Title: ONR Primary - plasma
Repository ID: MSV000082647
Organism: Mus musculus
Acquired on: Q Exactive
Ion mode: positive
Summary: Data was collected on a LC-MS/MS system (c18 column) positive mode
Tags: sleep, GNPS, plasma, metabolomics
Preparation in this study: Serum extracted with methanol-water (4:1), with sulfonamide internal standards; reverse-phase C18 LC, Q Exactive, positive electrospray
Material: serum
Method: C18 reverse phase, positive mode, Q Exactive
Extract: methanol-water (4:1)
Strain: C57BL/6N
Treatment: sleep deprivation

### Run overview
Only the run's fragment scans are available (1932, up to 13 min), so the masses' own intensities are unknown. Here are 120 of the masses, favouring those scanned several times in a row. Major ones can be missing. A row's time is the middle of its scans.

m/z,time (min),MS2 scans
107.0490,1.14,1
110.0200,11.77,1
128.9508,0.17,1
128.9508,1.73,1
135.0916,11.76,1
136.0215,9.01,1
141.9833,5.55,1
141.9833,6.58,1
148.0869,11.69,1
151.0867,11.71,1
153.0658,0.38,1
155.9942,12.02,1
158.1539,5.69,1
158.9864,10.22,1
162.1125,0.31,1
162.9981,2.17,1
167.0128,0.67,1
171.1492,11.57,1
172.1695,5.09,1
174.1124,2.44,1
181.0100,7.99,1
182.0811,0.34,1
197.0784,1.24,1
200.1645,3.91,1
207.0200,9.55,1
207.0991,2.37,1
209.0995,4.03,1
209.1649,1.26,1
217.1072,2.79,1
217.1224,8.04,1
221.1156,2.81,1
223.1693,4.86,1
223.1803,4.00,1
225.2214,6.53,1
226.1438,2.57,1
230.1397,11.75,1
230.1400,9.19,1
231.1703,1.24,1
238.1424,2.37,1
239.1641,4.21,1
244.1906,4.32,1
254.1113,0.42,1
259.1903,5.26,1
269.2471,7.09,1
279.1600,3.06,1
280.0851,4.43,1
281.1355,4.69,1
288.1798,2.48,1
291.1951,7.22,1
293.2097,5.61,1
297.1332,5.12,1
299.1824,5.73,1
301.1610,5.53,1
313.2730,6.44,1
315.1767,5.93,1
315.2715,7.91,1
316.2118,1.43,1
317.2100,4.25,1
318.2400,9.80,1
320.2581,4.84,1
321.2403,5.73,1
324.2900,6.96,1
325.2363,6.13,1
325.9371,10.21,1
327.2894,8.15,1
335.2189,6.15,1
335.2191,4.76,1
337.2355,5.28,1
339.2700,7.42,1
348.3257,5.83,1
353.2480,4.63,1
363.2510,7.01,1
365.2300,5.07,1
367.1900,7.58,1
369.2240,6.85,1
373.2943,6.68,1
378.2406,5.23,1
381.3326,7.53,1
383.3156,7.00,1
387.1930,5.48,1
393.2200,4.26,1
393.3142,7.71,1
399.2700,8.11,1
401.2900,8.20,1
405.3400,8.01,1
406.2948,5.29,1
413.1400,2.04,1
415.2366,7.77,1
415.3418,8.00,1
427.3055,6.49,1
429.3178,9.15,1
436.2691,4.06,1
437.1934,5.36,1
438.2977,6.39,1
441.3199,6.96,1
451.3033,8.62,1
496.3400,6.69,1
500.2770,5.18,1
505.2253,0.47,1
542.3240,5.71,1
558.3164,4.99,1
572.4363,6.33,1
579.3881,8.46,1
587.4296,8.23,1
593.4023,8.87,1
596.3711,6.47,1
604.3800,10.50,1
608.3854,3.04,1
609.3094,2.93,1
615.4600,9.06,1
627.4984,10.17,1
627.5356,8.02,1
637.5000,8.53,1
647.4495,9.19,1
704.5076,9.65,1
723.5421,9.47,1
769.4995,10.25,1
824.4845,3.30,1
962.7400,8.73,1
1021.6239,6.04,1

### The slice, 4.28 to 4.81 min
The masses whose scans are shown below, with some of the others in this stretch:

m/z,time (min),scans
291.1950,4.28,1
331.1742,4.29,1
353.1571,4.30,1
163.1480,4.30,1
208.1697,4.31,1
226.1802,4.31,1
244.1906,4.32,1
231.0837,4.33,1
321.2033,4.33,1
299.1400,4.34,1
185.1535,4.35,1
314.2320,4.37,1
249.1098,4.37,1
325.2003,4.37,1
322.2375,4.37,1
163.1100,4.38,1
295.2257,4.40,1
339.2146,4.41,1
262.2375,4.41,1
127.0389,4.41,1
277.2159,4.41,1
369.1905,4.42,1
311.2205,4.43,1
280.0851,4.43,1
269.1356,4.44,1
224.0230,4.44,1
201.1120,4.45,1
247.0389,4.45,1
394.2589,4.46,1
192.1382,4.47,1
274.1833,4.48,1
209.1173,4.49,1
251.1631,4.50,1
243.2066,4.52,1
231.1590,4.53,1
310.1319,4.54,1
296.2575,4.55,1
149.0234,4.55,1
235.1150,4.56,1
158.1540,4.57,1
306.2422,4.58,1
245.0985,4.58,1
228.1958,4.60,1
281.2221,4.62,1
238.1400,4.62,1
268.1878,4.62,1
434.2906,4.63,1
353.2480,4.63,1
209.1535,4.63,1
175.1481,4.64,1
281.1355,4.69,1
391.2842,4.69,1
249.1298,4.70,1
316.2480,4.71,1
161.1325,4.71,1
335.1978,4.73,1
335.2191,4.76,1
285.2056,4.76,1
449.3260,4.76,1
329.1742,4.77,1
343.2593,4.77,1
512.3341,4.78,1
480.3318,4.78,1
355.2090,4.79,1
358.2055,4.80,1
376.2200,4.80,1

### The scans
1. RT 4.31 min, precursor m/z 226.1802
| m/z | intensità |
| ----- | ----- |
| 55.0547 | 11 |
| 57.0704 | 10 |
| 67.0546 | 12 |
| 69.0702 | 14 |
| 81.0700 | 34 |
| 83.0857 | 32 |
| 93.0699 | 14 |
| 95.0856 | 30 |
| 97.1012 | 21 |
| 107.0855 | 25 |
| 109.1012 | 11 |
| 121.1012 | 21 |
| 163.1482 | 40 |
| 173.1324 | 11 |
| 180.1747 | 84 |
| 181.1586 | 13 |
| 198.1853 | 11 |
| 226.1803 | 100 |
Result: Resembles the [M+H-H2O]+ spectrum of FA 13:1;O2 (m/z 227.1642); the precursor differs by +HN -O. That gives C13H24NO2+. Likely change: O replaced by NH (such as acid to amide). The link is tentative.

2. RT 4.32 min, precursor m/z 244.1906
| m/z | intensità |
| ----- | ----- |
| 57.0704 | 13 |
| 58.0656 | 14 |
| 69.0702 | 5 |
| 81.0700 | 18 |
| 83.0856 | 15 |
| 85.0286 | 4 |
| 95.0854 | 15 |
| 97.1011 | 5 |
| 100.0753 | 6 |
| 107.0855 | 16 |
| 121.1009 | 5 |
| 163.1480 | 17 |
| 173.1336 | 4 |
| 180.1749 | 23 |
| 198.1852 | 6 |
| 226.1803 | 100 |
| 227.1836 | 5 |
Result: Likely formula C13H25NO3 ([M+H]+, ion C13H26NO3+). Class: Fatty Acyls.
Structure candidates for C13H25NO3 [M+H]+, most likely first:
0.21 13-amino-13-oxotridecanoic acid, NC(=O)CCCCCCCCCCCC(=O)O (in silico)
0.79 not listed

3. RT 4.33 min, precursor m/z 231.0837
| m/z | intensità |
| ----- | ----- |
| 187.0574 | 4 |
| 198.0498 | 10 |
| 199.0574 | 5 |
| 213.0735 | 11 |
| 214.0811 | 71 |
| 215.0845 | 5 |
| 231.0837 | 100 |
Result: Likely formula C14H14OS ([M+H]+, ion C14H15OS+).

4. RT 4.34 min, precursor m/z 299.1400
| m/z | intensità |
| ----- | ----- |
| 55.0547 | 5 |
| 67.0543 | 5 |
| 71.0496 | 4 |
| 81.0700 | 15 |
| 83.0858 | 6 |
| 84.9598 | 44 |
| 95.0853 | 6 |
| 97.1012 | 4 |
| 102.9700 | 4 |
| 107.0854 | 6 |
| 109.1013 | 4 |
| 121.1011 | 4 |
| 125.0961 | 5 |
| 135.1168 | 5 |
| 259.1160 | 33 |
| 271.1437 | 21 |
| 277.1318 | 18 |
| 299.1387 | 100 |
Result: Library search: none. No confident formula. Small ions: 107.0854 C8H11+, 95.0853 C7H11+, 83.0858 C6H11+, 81.0700 C6H9+, 67.0543 C5H7+.

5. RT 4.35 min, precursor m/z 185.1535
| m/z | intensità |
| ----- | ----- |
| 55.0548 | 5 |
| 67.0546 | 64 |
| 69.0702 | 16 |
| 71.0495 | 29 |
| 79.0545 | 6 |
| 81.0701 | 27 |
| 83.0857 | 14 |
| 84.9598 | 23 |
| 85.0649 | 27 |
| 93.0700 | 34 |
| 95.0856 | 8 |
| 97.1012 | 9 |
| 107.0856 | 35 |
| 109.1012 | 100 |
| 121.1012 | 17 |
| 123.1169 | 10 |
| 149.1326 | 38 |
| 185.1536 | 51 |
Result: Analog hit: 3-hydroxy-4-decenoic acid | CCCCCC=CC(O)CC(=O)O | [M+H-H2O]+ | delta +16.0313 | +CH4. That gives C11H21O2+. The link is tentative.

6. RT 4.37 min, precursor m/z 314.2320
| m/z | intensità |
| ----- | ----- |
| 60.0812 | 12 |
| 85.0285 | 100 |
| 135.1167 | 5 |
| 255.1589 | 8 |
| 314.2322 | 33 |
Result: [M]+ of CAR 10:1, C17H32NO4; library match, given at the level the spectrum supports. Belongs to acylcarnitine.

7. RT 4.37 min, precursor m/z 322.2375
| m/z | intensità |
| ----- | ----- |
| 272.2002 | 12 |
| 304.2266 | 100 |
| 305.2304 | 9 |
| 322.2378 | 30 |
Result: Likely formula C19H31NO3 ([M+H]+, ion C19H32NO3+).

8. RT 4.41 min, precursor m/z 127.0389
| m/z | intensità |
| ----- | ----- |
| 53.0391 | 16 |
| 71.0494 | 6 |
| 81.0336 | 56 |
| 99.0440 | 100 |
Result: The ion is C6H7O3+.

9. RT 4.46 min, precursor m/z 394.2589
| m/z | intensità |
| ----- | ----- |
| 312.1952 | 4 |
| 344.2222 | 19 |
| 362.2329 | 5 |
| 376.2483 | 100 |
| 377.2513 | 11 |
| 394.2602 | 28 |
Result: Likely formula C22H35NO5 ([M+H]+, ion C22H36NO5+). Class: Prenol lipids.

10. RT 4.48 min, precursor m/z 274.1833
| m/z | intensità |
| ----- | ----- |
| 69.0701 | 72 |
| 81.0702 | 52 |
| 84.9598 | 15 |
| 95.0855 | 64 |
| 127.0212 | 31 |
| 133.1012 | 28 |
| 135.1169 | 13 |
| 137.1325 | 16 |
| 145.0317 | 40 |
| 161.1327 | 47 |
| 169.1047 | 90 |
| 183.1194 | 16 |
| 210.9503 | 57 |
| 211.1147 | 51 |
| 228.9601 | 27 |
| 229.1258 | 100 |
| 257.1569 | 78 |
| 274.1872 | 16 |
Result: The ion is C14H28NO2S+.

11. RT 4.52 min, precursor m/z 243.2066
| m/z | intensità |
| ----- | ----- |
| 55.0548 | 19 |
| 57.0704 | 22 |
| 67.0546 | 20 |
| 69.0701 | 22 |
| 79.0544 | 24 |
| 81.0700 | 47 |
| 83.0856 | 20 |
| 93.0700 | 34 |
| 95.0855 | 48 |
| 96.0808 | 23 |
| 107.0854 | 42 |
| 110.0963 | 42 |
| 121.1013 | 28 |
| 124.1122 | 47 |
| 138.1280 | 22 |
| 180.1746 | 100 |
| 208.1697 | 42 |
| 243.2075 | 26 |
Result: Likely formula C13H23NO2 ([M+NH4]+, ion C13H27N2O2+).
Structure candidates for C13H23NO2 [M+NH4]+, most likely first:
0.32 12-cyanododecanoic acid, N#CCCCCCCCCCCCC(=O)O
0.68 not listed

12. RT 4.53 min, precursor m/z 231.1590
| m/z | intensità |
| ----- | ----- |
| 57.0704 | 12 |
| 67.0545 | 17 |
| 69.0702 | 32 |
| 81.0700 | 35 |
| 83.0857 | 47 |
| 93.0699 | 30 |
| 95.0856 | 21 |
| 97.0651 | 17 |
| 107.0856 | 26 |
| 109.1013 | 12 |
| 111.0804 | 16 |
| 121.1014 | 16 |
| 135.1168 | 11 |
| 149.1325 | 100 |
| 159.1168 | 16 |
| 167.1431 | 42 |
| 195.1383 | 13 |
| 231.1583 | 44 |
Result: Likely formula C12H22O4 ([M+H]+, ion C12H23O4+).
Structure candidates for C12H22O4 [M+H]+, most likely first:
0.39 Dodecanedioic acid, O=C(O)CCCCCCCCCCC(=O)O
0.61 not listed

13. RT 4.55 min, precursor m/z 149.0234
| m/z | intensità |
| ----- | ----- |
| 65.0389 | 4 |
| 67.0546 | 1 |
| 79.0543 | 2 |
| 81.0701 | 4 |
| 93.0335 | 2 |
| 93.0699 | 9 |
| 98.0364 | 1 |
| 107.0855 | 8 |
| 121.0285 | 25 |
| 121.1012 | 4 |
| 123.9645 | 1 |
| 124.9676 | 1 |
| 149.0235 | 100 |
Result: The ion is C8H5O3+.

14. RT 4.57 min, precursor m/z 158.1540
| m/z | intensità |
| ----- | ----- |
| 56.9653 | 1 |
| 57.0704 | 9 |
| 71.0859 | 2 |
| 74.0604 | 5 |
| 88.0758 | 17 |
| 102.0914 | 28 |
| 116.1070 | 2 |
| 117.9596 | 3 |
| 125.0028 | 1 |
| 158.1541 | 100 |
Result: Likely formula C9H19NO ([M+H]+, ion C9H20NO+).

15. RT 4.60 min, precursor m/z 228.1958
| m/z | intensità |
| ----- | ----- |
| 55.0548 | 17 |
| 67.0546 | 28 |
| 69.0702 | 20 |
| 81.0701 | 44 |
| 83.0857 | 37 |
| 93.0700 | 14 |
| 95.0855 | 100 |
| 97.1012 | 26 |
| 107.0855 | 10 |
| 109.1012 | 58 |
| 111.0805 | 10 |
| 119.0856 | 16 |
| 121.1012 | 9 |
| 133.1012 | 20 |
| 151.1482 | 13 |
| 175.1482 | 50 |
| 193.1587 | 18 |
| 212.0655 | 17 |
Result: The ion is C13H26NO2+. Class: Fatty Acyls.

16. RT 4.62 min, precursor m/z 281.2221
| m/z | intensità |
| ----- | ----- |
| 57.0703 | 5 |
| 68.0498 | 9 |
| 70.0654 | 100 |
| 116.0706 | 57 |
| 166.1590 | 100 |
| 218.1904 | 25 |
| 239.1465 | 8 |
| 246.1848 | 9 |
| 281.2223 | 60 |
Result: Tentative composition C16H29N2O2+. Class: Carboxylic acids and derivatives.

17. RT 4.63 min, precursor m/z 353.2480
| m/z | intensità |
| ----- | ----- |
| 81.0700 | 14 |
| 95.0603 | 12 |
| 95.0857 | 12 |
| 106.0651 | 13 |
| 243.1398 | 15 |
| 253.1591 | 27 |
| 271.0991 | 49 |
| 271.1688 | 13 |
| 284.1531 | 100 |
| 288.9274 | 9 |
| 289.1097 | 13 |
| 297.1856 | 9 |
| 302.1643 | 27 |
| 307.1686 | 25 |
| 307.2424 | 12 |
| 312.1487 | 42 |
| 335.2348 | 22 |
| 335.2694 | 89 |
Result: The ion is C24H33O2+. This scan alone may not settle the call.

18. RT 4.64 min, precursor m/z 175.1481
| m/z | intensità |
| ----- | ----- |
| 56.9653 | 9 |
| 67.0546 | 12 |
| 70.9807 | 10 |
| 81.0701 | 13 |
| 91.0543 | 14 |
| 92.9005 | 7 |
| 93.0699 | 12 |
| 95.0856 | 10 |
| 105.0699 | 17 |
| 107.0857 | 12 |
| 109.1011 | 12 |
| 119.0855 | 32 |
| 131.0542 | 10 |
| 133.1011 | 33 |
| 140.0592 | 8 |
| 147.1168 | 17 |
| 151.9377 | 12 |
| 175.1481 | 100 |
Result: The ion is C13H19+. May be an in-source fragment.

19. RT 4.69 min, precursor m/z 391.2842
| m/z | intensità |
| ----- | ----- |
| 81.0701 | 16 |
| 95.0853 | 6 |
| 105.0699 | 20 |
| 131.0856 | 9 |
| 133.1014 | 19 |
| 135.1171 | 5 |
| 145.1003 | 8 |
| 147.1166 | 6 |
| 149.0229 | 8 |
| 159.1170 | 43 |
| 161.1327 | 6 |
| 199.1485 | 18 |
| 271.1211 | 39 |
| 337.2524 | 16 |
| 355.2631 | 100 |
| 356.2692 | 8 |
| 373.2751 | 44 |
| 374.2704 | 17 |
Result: The ion is C24H39O4+. Class: Steroids and steroid derivatives.

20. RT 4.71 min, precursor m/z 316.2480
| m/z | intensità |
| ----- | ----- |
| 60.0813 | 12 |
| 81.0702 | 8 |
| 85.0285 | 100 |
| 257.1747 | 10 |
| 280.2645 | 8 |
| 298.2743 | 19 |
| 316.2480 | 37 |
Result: Lipid: CAR 10:0 (C17H33NO4, [M+H]+).

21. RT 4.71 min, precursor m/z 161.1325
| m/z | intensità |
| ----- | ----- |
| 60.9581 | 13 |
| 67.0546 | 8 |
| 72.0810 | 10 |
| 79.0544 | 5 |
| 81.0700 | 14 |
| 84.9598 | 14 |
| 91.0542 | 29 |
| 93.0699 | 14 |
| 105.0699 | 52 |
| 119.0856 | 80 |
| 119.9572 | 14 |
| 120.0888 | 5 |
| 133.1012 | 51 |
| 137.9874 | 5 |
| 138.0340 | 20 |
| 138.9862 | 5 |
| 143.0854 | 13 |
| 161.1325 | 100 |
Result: The ion is C12H17+.
Structure candidates for C12H18O [M+H-H2O]+, most likely first:
0.06 CC1(C)C2CC=C(C3(O)CC3)C1C2
0.06 2-ethenyl-6-ethylidenebicyclo[2.2.2]octan-2-ol, C=CC1(O)CC2CCC1C(=CC)C2
0.88 not listed

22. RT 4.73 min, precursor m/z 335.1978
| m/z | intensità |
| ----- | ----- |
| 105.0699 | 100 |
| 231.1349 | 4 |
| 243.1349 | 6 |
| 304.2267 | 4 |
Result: Likely formula C19H22N6 ([M+H]+, ion C19H23N6+).
Structure candidates for C19H22N6 [M+H]+, most likely first:
0.05 2-N,4-N-bis(2-phenylethyl)-1,3,5-triazine-2,4,6-triamine, Nc1nc(NCCc2ccccc2)nc(NCCc2ccccc2)n1
0.05 Cc1ccccc1CNc1nc(N)nc(NCc2ccccc2C)n1 (in silico)
0.03 Cc1ccc(CNc2nc(N)nc(NCc3ccc(C)cc3)n2)cc1 (in silico)
0.87 not listed

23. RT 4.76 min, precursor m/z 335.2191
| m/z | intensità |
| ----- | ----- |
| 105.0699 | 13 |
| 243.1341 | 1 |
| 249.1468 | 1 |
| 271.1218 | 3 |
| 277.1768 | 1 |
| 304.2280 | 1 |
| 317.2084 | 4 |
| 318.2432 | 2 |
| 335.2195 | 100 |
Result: Likely formula C18H32O4 ([M+Na]+, ion C18H32NaO4+).

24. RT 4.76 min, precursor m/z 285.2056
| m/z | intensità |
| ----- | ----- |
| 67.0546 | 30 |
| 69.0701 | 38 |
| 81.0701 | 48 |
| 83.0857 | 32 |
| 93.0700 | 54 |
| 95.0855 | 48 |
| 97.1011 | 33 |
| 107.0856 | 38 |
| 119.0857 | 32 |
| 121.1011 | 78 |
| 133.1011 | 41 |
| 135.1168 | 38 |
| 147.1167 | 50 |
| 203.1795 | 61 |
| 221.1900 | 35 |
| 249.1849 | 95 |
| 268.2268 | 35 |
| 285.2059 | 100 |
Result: Level 3: related to the [M+H]+ ion of Nephrosteranic acid, CCCCCCCCCCCC1OC(=O)C(C)C1C(=O)O, with -CH2 (-14.0157 Da). Likely C16H28O4, observed as [M+H]+. The formula is firmer than the structure.

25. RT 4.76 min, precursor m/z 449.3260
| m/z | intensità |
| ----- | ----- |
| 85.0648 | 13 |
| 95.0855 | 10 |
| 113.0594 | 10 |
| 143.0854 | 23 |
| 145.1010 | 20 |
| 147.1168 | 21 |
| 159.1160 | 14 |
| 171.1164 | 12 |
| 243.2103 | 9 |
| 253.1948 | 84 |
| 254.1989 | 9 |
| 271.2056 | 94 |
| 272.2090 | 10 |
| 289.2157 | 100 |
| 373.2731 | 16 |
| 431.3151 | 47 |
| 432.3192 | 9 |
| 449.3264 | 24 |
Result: The ion is C27H45O5+. Class: Steroids and steroid derivatives.

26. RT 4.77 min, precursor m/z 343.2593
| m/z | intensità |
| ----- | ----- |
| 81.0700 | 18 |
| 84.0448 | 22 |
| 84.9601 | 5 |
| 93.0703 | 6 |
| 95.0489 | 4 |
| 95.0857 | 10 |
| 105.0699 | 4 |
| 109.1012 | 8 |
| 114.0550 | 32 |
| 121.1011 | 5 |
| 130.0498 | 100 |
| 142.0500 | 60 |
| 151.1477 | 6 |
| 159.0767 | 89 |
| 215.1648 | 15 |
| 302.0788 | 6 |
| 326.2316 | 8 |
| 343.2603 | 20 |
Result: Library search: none. No confident formula. Small ions: 159.0767 C6H11N2O3+, 142.0500 C6H8NO3+, 130.0498 C5H8NO3+, 114.0550 C5H8NO2+, 84.0448 C4H6NO+. Commonly read as 84.0448 (glutamate or glutamine fragment), though other structures fit.

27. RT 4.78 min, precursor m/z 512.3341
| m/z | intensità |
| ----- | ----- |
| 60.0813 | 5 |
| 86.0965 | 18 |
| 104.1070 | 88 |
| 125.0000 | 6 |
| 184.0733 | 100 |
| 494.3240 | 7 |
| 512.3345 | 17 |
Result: A weak lead: LPC 16:0;O, C24H50NO8P, [M+H]+.

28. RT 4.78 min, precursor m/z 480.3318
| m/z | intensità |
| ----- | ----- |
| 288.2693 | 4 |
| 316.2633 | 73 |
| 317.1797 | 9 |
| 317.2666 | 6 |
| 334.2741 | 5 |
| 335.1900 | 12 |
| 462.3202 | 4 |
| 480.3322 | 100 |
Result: Tentative composition C27H46NO6+. This scan alone may not settle the call.

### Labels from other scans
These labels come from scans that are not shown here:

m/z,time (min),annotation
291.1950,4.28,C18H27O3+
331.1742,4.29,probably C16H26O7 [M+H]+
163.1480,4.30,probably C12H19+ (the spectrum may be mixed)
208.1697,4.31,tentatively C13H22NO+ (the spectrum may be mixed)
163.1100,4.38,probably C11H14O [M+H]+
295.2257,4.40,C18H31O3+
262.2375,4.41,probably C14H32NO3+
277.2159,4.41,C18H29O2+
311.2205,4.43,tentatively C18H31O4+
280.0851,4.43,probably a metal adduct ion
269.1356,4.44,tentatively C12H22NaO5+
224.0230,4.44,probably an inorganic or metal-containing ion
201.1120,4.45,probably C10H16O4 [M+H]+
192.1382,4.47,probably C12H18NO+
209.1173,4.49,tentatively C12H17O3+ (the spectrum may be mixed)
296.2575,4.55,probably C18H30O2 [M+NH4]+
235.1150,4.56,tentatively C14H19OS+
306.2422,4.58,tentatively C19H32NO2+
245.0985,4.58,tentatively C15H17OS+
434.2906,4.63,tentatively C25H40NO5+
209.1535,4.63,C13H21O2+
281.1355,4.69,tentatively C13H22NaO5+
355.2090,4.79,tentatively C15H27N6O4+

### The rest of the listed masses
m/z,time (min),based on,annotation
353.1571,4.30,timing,probably [M+Na]+ of the molecule that gives 331.1742 (C16H26O7)
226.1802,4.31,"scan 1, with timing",probably [M+H-H2O]+ of the molecule that gives 244.1906 (C13H25NO3)
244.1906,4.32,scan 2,probably C13H25NO3 [M+H]+
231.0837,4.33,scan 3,probably C14H14OS [M+H]+
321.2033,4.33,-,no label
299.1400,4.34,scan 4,no label
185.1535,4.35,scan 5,C11H21O2+
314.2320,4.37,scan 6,"putatively CAR 10:1, C17H32NO4 [M]+"
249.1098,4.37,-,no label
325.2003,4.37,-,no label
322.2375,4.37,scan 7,probably C19H31NO3 [M+H]+
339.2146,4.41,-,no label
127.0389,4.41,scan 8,C6H7O3+
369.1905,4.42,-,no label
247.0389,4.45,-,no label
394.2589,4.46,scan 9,probably C22H35NO5 [M+H]+
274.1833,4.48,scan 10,C14H28NO2S+
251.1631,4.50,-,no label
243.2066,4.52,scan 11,probably C13H23NO2 [M+NH4]+
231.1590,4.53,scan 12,probably C12H22O4 [M+H]+
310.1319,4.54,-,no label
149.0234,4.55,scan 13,C8H5O3+
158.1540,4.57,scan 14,probably C9H19NO [M+H]+
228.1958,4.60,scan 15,C13H26NO2+
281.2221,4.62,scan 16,tentatively C16H29N2O2+
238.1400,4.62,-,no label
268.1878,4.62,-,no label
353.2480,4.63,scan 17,probably C24H33O2+
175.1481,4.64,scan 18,C13H19+
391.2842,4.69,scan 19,C24H39O4+
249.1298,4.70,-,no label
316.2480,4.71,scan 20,"CAR 10:0, C17H33NO4 [M+H]+"
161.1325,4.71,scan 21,C12H17+
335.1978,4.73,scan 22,probably C19H22N6 [M+H]+
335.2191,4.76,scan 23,probably C18H32O4 [M+Na]+
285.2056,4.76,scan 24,probably C16H28O4 [M+H]+
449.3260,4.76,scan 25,C27H45O5+
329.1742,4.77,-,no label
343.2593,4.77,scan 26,no label
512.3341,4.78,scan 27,"tentatively LPC 16:0;O, C24H50NO8P [M+H]+"
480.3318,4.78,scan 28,tentatively C27H46NO6+
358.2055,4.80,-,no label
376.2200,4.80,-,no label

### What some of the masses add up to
- At 4.29 min, 2 masses probably come from one molecule, C16H26O7: 331.1742 [M+H]+ and 353.1571 [M+Na]+.
- At 4.32 min, 2 masses probably come from one molecule, C13H25NO3: 244.1906 [M+H]+ and 226.1802 [M+H-H2O]+.